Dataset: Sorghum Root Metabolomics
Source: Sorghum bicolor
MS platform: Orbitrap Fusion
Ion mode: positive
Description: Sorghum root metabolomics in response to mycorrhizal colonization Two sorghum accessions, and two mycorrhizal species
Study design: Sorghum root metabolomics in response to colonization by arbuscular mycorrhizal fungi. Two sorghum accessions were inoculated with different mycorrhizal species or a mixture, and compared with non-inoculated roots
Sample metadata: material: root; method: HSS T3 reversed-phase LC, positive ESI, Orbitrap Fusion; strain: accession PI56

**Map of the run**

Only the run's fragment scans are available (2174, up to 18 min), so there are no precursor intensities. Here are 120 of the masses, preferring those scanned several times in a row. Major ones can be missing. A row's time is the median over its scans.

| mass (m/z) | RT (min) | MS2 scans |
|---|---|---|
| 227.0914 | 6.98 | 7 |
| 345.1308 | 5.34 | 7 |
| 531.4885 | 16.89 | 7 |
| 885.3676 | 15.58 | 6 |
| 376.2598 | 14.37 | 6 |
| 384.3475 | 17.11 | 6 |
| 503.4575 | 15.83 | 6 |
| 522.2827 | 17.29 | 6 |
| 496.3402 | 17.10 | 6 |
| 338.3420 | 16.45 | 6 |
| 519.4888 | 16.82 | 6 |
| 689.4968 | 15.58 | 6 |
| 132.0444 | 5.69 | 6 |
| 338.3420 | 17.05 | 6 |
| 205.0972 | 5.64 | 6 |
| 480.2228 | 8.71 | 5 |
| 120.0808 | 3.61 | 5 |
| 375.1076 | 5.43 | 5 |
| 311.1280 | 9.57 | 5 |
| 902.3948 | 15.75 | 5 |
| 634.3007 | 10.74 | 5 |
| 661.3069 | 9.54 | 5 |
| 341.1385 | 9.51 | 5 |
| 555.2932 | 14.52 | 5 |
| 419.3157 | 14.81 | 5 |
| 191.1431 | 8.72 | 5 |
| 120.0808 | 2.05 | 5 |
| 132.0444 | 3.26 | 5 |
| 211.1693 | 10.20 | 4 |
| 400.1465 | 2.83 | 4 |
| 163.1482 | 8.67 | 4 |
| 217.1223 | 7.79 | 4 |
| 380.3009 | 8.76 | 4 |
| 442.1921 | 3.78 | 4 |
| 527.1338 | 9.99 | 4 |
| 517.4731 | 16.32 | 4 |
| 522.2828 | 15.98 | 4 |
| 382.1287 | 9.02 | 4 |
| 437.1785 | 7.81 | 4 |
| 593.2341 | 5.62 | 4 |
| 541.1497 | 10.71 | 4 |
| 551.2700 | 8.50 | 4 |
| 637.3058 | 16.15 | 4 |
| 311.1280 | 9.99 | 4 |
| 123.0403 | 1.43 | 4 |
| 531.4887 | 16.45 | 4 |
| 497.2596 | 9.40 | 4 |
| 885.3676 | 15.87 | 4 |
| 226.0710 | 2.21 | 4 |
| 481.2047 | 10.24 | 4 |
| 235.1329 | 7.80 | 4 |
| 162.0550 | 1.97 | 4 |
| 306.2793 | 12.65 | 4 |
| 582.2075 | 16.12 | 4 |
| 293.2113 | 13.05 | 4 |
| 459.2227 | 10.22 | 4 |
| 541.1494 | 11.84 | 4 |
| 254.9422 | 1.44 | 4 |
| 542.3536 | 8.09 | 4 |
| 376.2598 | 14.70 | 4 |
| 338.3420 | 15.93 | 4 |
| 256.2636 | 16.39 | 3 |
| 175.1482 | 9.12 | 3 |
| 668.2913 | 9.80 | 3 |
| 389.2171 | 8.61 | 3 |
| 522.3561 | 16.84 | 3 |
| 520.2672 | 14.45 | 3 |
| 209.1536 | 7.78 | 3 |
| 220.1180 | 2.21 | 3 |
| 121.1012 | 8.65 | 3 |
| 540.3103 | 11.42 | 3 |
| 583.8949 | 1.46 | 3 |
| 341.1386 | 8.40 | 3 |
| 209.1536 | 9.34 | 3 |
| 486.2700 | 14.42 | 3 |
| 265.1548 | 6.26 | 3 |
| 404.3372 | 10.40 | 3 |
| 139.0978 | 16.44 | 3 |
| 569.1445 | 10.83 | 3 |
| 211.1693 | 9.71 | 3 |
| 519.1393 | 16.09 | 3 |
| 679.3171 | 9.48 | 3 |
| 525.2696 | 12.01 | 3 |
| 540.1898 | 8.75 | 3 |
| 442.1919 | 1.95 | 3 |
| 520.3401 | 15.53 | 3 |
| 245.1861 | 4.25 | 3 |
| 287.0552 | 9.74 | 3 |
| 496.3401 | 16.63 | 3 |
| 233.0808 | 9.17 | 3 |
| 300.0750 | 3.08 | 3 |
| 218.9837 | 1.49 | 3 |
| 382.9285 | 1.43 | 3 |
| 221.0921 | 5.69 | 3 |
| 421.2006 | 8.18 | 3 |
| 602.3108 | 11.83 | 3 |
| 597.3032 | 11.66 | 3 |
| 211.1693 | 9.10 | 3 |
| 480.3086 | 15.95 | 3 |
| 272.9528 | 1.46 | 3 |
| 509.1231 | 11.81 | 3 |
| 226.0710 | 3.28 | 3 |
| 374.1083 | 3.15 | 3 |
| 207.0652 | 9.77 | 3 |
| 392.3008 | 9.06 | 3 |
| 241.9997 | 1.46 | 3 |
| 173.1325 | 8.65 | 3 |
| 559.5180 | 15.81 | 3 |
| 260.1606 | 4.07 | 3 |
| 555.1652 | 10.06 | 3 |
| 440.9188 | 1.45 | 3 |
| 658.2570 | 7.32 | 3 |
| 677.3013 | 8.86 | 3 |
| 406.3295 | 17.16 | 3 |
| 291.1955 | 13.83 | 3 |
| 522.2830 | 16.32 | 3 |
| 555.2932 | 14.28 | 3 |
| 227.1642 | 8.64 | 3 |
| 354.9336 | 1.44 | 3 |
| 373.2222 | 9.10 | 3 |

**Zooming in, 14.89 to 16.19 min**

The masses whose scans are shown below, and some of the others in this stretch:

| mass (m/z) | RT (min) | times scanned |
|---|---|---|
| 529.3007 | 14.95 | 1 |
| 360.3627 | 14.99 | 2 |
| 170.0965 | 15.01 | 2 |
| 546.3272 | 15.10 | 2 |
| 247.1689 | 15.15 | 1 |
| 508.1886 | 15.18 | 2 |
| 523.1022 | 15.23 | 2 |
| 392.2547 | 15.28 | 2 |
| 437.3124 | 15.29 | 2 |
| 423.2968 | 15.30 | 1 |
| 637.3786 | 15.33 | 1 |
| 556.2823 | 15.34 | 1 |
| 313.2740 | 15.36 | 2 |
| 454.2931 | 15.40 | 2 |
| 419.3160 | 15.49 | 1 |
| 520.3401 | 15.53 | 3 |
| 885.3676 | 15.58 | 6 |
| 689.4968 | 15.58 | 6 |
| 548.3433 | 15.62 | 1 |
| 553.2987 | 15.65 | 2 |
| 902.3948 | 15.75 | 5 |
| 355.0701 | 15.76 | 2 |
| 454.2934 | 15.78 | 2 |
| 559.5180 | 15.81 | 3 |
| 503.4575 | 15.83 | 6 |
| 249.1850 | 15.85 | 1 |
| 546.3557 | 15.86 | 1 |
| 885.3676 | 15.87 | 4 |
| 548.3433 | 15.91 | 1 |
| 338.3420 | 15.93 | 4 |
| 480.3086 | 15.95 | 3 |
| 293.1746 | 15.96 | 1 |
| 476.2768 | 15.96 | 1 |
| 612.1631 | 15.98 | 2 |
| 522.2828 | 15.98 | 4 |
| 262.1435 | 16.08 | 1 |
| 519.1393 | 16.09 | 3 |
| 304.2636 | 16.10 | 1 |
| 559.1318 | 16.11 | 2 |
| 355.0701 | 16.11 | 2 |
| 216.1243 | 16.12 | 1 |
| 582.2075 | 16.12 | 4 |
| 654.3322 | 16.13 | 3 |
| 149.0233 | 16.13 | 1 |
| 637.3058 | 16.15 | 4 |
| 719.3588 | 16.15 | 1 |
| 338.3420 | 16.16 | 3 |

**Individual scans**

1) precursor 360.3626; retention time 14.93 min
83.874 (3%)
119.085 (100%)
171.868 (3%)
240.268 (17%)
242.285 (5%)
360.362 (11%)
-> [M]+ of C25H46N; a weak lead is (4-ethylphenyl)methyl-dimethyl-tetradecylazanium, CCCCCCCCCCCCCC[N+](C)(C)Cc1ccc(CC)cc1 or something close to it. (p = 0.62).
Peaks: 119.085 = C9H11+ | 240.268 = C16H34N+ | 360.362 = precursor

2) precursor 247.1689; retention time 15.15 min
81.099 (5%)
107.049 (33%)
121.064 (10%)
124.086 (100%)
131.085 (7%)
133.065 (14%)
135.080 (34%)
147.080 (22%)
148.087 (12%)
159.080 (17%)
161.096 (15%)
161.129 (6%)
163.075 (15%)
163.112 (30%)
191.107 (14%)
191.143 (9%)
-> The ion at 124.086 would be the monomer if this is a proton-bound dimer. By mass alone: 163.112 C11H15O+, 135.080 C9H11O+, 131.085 C10H11+, 121.064 C8H9O+, 107.049 C7H7O+. Formula: undetermined. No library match.

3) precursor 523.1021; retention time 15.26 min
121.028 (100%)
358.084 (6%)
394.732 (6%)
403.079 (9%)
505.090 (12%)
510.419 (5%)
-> C30H19O9+; most likely C30H18O9 as [M+H]+. No structure assigned. (p = 0.97).
Peaks: 121.028 = C7H5O2+ | 403.079 = C23H15O7+ | 505.090 = C30H17O8+ (H2O lost)

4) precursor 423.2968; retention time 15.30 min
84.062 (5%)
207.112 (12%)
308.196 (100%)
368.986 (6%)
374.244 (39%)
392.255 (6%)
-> Ion formula probably C22H39N4O4+. (p = 0.61).
Possible structures for C22H38N4O4 [M+H]+ (probability): COCC1CCCN1C(=O)CCC1CNC(=O)C2C(CCN2C2CCOCC2)N1C: 44% | something else: 56%
Peaks: 207.112 = C11H15N2O2+ | 308.196 = C16H26N3O3+

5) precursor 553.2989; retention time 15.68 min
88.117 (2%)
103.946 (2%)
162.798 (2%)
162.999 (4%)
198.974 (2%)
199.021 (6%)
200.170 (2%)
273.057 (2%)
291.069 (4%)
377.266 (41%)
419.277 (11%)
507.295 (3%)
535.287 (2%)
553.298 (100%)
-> C27H46NaO10+; most likely C27H46O10 as [M+Na]+. No structure assigned. (p = 0.97).
Possible structures for C27H46O10 [M+Na]+ (probability): CCCCCC=CCC=CCCCCCCCC(=O)OCC(O)COC1OC(C(=O)O)C(O)C(O)C1O: 20% | something else: 80%
Peaks: 162.999 = C6H4NaO4+ | 199.021 = C6H8NaO6+ | 273.057 = C9H14NaO8+ | 291.069 = C9H16NaO9+ | 377.266 = C21H38NaO4+ | 419.277 = C25H39O5+ | 553.298 = precursor

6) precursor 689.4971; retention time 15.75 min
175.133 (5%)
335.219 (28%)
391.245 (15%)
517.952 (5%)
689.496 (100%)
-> Ion formula probably C39H70NaO8+. This scan alone may not settle the call.

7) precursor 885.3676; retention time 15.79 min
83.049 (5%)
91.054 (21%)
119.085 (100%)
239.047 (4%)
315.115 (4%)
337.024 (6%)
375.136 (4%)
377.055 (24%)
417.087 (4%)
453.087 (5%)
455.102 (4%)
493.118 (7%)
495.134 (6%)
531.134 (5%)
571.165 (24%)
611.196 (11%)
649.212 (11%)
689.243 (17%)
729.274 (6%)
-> [M+H]+ of C53H58O8P2; best candidate, uncertain: CC(C)(c1ccccc1)c1ccc(OP2(=O)OCC3(CO2)COP(=O)(Oc2ccc(C(C)(C)c4ccccc4)cc2C(C)(C)c2ccccc2)OC3)c(C(C)(C)c2ccccc2)c1. (p = 0.58).
Possible structures for C53H58O8P2 [M+H]+ (probability): CC(C)(c1ccccc1)c1ccc(OP2(=O)OCC3(CO2)COP(=O)(Oc2ccc(C(C)(C)c4ccccc4)cc2C(C)(C)c2ccccc2)OC3)c(C(C)(C)c2ccccc2)c1: 58% | something else: 42%
Peaks: 83.049 = C5H7O+ | 91.054 = C7H7+ | 119.085 = C9H11+ | 377.055 = C21H14O5P+ | 453.087 = C27H18O5P+ | 455.102 = C27H20O5P+ | 493.118 = C30H22O5P+ | 495.134 = C30H24O5P+ | 531.134 = C33H24O5P+ | 571.165 = C36H28O5P+ | 611.196 = C39H32O5P+ | 649.212 = C42H34O5P+ | 689.243 = C45H38O5P+

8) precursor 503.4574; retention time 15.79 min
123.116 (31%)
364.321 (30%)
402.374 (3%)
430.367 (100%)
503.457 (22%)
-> Formula only (level 4): C32H58N2O2, [M+H]+.
Peaks: 123.116 = C9H15+ | 364.321 = C23H42NO2+ | 430.367 = C28H48NO2+ (C4H11N lost) | 503.457 = precursor

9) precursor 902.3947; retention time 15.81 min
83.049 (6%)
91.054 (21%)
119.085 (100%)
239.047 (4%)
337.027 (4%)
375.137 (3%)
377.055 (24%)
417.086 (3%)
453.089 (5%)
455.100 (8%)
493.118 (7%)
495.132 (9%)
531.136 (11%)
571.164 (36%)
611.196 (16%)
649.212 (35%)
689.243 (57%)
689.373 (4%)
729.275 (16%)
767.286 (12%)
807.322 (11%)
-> Ion formula probably C53H62NO8P2+. Another ion of the same compound would help confirm this. (p = 0.68).
Peaks: 83.049 = C5H7O+ | 91.054 = C7H7+ | 119.085 = C9H11+ | 239.047 = C11H12O4P+ | 377.055 = C21H14O5P+ | 455.100 = C20H25O8P2+ | 493.118 = C30H22O5P+ | 495.132 = C23H29O8P2+ | 571.164 = C36H28O5P+ | 611.196 = C39H32O5P+ | 649.212 = C42H34O5P+ | 689.243 = C41H41NO5P2+• | 729.275 = C44H45NO5P2+• | 767.286 = C44H49O8P2+ | 807.322 = C50H51NO5P2+•

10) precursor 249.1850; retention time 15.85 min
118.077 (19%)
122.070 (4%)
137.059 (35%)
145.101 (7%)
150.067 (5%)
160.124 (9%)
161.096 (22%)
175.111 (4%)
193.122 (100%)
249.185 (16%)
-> The ion is C16H25O2+. (p = 1.00).
Peaks: 118.077 = C9H10+• | 137.059 = C8H9O2+ | 145.101 = C11H13+ | 161.096 = C11H13O+ (C5H12O lost) | 175.111 = C12H15O+ (C4H10O lost) | 193.122 = C12H17O2+ (C4H8 lost) | 249.185 = precursor

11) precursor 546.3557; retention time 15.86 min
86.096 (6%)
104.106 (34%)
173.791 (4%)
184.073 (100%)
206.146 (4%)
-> LPC 20:3, C28H52NO7P, [M+H]+; lysophosphatidylcholine by its class-specific fragments.
Peaks: 86.096 = C5H12N+ | 104.106 = C5H14NO+ | 184.073 = C5H15NO4P+

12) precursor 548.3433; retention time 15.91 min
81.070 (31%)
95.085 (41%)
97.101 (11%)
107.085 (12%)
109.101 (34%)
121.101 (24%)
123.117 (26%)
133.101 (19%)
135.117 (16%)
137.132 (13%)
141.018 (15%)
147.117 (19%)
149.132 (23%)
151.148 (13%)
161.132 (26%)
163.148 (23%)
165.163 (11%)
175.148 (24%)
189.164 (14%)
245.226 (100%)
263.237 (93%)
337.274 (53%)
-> C27H50NO10+; most likely C27H46O10 as [M+NH4]+. No structure assigned. (p = 0.93). Class: Fatty Acyls.
Peaks: 81.070 = C6H9+ | 95.085 = C7H11+ | 97.101 = C7H13+ | 107.085 = C8H11+ | 109.101 = C8H13+ | 121.101 = C9H13+ | 123.117 = C9H15+ | 133.101 = C10H13+ | 135.117 = C10H15+ | 137.132 = C10H17+ | 141.018 = C6H5O4+ | 147.117 = C11H15+ | 149.132 = C11H17+ | 151.148 = C11H19+ | 161.132 = C12H17+ | 163.148 = C12H19+ | 165.163 = C12H21+ | 175.148 = C13H19+ | 189.164 = C14H21+ | 245.226 = C18H29+

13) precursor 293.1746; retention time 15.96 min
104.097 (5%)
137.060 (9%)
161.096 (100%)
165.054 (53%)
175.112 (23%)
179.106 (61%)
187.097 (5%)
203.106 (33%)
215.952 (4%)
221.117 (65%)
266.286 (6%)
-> The ion is C17H25O4+. (p = 0.97).
Peaks: 137.060 = C8H9O2+ | 161.096 = C11H13O+ | 165.054 = C9H9O3+ | 175.112 = C12H15O+ | 179.106 = C11H15O2+ | 203.106 = C13H15O2+ (C4H10O2 lost) | 221.117 = C13H17O3+ (C4H8O lost)

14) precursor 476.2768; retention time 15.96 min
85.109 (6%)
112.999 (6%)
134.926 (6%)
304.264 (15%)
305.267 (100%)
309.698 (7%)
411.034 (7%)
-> Ion formula probably C23H43NO7P+. (p = 0.59).
Peaks: 112.999 = CH6O4P+ | 305.267 = C17H37O4+

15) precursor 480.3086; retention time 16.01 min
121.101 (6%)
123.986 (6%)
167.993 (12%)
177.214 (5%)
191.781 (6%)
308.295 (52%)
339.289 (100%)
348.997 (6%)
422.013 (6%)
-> LPE 18:1, C23H46NO7P, [M+H]+; lysophosphatidylethanolamine by its class-specific fragments.
Peaks: 121.101 = C9H13+ | 308.295 = C20H38NO+

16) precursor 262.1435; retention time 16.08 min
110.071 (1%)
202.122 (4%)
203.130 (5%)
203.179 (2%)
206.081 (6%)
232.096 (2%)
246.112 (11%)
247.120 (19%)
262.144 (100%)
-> C15H20NO3+; most likely C15H19NO3 as [M+H]+. No structure assigned. (p = 0.96).
Peaks: 202.122 = C13H16NO+ (C2H4O2 lost) | 203.130 = C13H17NO+• | 206.081 = C11H12NO3+ (C4H8 lost) | 232.096 = C13H14NO3+ (C2H6 lost) | 246.112 = C14H16NO3+ (CH4 lost) | 247.120 = C14H17NO3+• | 262.144 = precursor

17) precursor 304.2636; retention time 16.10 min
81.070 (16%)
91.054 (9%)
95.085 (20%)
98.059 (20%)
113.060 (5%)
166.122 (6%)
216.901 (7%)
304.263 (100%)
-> C20H34NO+; most likely C20H33NO as [M+H]+. No structure assigned. (p = 0.73).
Peaks: 81.070 = C6H9+ | 91.054 = C7H7+ | 95.085 = C7H11+ | 98.059 = C5H8NO+ | 166.122 = C10H16NO+ | 304.263 = precursor

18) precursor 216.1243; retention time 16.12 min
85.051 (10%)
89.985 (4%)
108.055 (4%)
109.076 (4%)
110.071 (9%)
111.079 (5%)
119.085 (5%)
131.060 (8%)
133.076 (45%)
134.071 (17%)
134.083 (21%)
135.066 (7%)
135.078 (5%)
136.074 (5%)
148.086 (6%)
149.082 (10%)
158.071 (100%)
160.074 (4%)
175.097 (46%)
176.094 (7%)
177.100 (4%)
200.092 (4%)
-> Ion formula probably C11H14N5+. (p = 0.87).
Peaks: 110.071 = C5H8N3+ | 131.060 = C8H7N2+ (C3H7N3 lost) | 133.076 = C8H9N2+ (C3H5N3 lost) | 134.071 = C7H8N3+ (C4H6N2 lost) | 134.083 = C8H10N2+• | 135.066 = C6H7N4+ (C5H7N lost) | 148.086 = C8H10N3+ (C3H4N2 lost) | 149.082 = C7H9N4+ (C4H5N lost) | 158.071 = C9H8N3+ (C2H6N2 lost) | 175.097 = C9H11N4+ (C2H3N lost)

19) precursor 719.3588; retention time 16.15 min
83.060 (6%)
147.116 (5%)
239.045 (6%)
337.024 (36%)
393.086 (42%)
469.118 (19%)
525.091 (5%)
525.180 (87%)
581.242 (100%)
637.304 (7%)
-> By mass alone: 147.116 C11H15+, 83.060 C4H7N2+. Formula: undetermined. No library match.

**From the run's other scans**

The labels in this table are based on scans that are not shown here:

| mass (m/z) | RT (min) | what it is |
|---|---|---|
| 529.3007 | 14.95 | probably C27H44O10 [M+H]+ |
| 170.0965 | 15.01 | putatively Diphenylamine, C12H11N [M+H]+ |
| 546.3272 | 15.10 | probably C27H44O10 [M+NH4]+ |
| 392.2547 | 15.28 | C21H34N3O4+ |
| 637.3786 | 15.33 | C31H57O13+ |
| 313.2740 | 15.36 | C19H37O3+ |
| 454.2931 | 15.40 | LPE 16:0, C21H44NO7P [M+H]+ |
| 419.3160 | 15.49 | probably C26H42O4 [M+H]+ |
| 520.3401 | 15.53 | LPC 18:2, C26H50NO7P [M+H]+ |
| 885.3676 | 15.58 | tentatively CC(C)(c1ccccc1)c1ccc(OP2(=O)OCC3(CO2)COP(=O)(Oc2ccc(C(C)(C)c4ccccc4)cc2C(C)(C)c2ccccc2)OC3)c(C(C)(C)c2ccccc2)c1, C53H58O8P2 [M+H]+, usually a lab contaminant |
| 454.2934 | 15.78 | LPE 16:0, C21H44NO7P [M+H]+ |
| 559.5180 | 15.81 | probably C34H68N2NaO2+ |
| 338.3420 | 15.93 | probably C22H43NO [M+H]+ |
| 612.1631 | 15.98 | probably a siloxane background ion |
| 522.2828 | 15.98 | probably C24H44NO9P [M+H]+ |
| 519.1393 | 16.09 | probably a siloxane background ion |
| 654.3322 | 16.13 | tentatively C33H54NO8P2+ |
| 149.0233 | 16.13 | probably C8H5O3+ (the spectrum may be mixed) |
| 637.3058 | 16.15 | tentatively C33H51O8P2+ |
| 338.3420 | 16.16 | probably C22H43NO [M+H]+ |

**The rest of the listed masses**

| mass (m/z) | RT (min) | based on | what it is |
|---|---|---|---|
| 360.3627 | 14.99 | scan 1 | tentatively (4-ethylphenyl)methyl-dimethyl-tetradecylazanium or an isomer, C25H46N [M]+, usually a lab contaminant |
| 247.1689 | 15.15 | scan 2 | unassigned |
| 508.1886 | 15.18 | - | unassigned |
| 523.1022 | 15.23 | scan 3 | probably C30H18O9 [M+H]+ |
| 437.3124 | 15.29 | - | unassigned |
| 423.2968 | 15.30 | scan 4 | tentatively C22H39N4O4+ |
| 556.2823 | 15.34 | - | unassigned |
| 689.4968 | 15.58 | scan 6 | tentatively C39H70NaO8+ |
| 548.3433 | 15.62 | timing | probably [M+NH4]+ of the molecule that gives 553.2987 (C27H46O10) |
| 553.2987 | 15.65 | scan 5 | probably C27H46O10 [M+Na]+ |
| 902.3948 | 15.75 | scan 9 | tentatively C53H62NO8P2+ |
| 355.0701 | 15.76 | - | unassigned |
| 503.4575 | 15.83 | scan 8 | probably C32H58N2O2 [M+H]+ |
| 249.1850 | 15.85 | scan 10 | C16H25O2+ |
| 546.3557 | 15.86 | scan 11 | LPC 20:3, C28H52NO7P [M+H]+ |
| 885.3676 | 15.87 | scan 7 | tentatively CC(C)(c1ccccc1)c1ccc(OP2(=O)OCC3(CO2)COP(=O)(Oc2ccc(C(C)(C)c4ccccc4)cc2C(C)(C)c2ccccc2)OC3)c(C(C)(C)c2ccccc2)c1, C53H58O8P2 [M+H]+, usually a lab contaminant |
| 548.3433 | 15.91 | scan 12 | probably C27H46O10 [M+NH4]+ |
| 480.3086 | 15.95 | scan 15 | LPE 18:1, C23H46NO7P [M+H]+ |
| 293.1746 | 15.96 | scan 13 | C17H25O4+ |
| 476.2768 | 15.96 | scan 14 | tentatively C23H43NO7P+ |
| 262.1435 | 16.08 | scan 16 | probably C15H19NO3 [M+H]+ |
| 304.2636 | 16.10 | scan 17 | probably C20H33NO [M+H]+ |
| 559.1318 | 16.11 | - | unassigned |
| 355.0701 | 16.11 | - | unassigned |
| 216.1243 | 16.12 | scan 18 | tentatively C11H14N5+ |
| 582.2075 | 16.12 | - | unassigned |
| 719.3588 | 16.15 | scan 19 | unassigned |

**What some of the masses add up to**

- At 15.65 min, 2 masses probably come from one molecule, C27H46O10: 553.2987 [M+Na]+ and 548.3433 [M+NH4]+.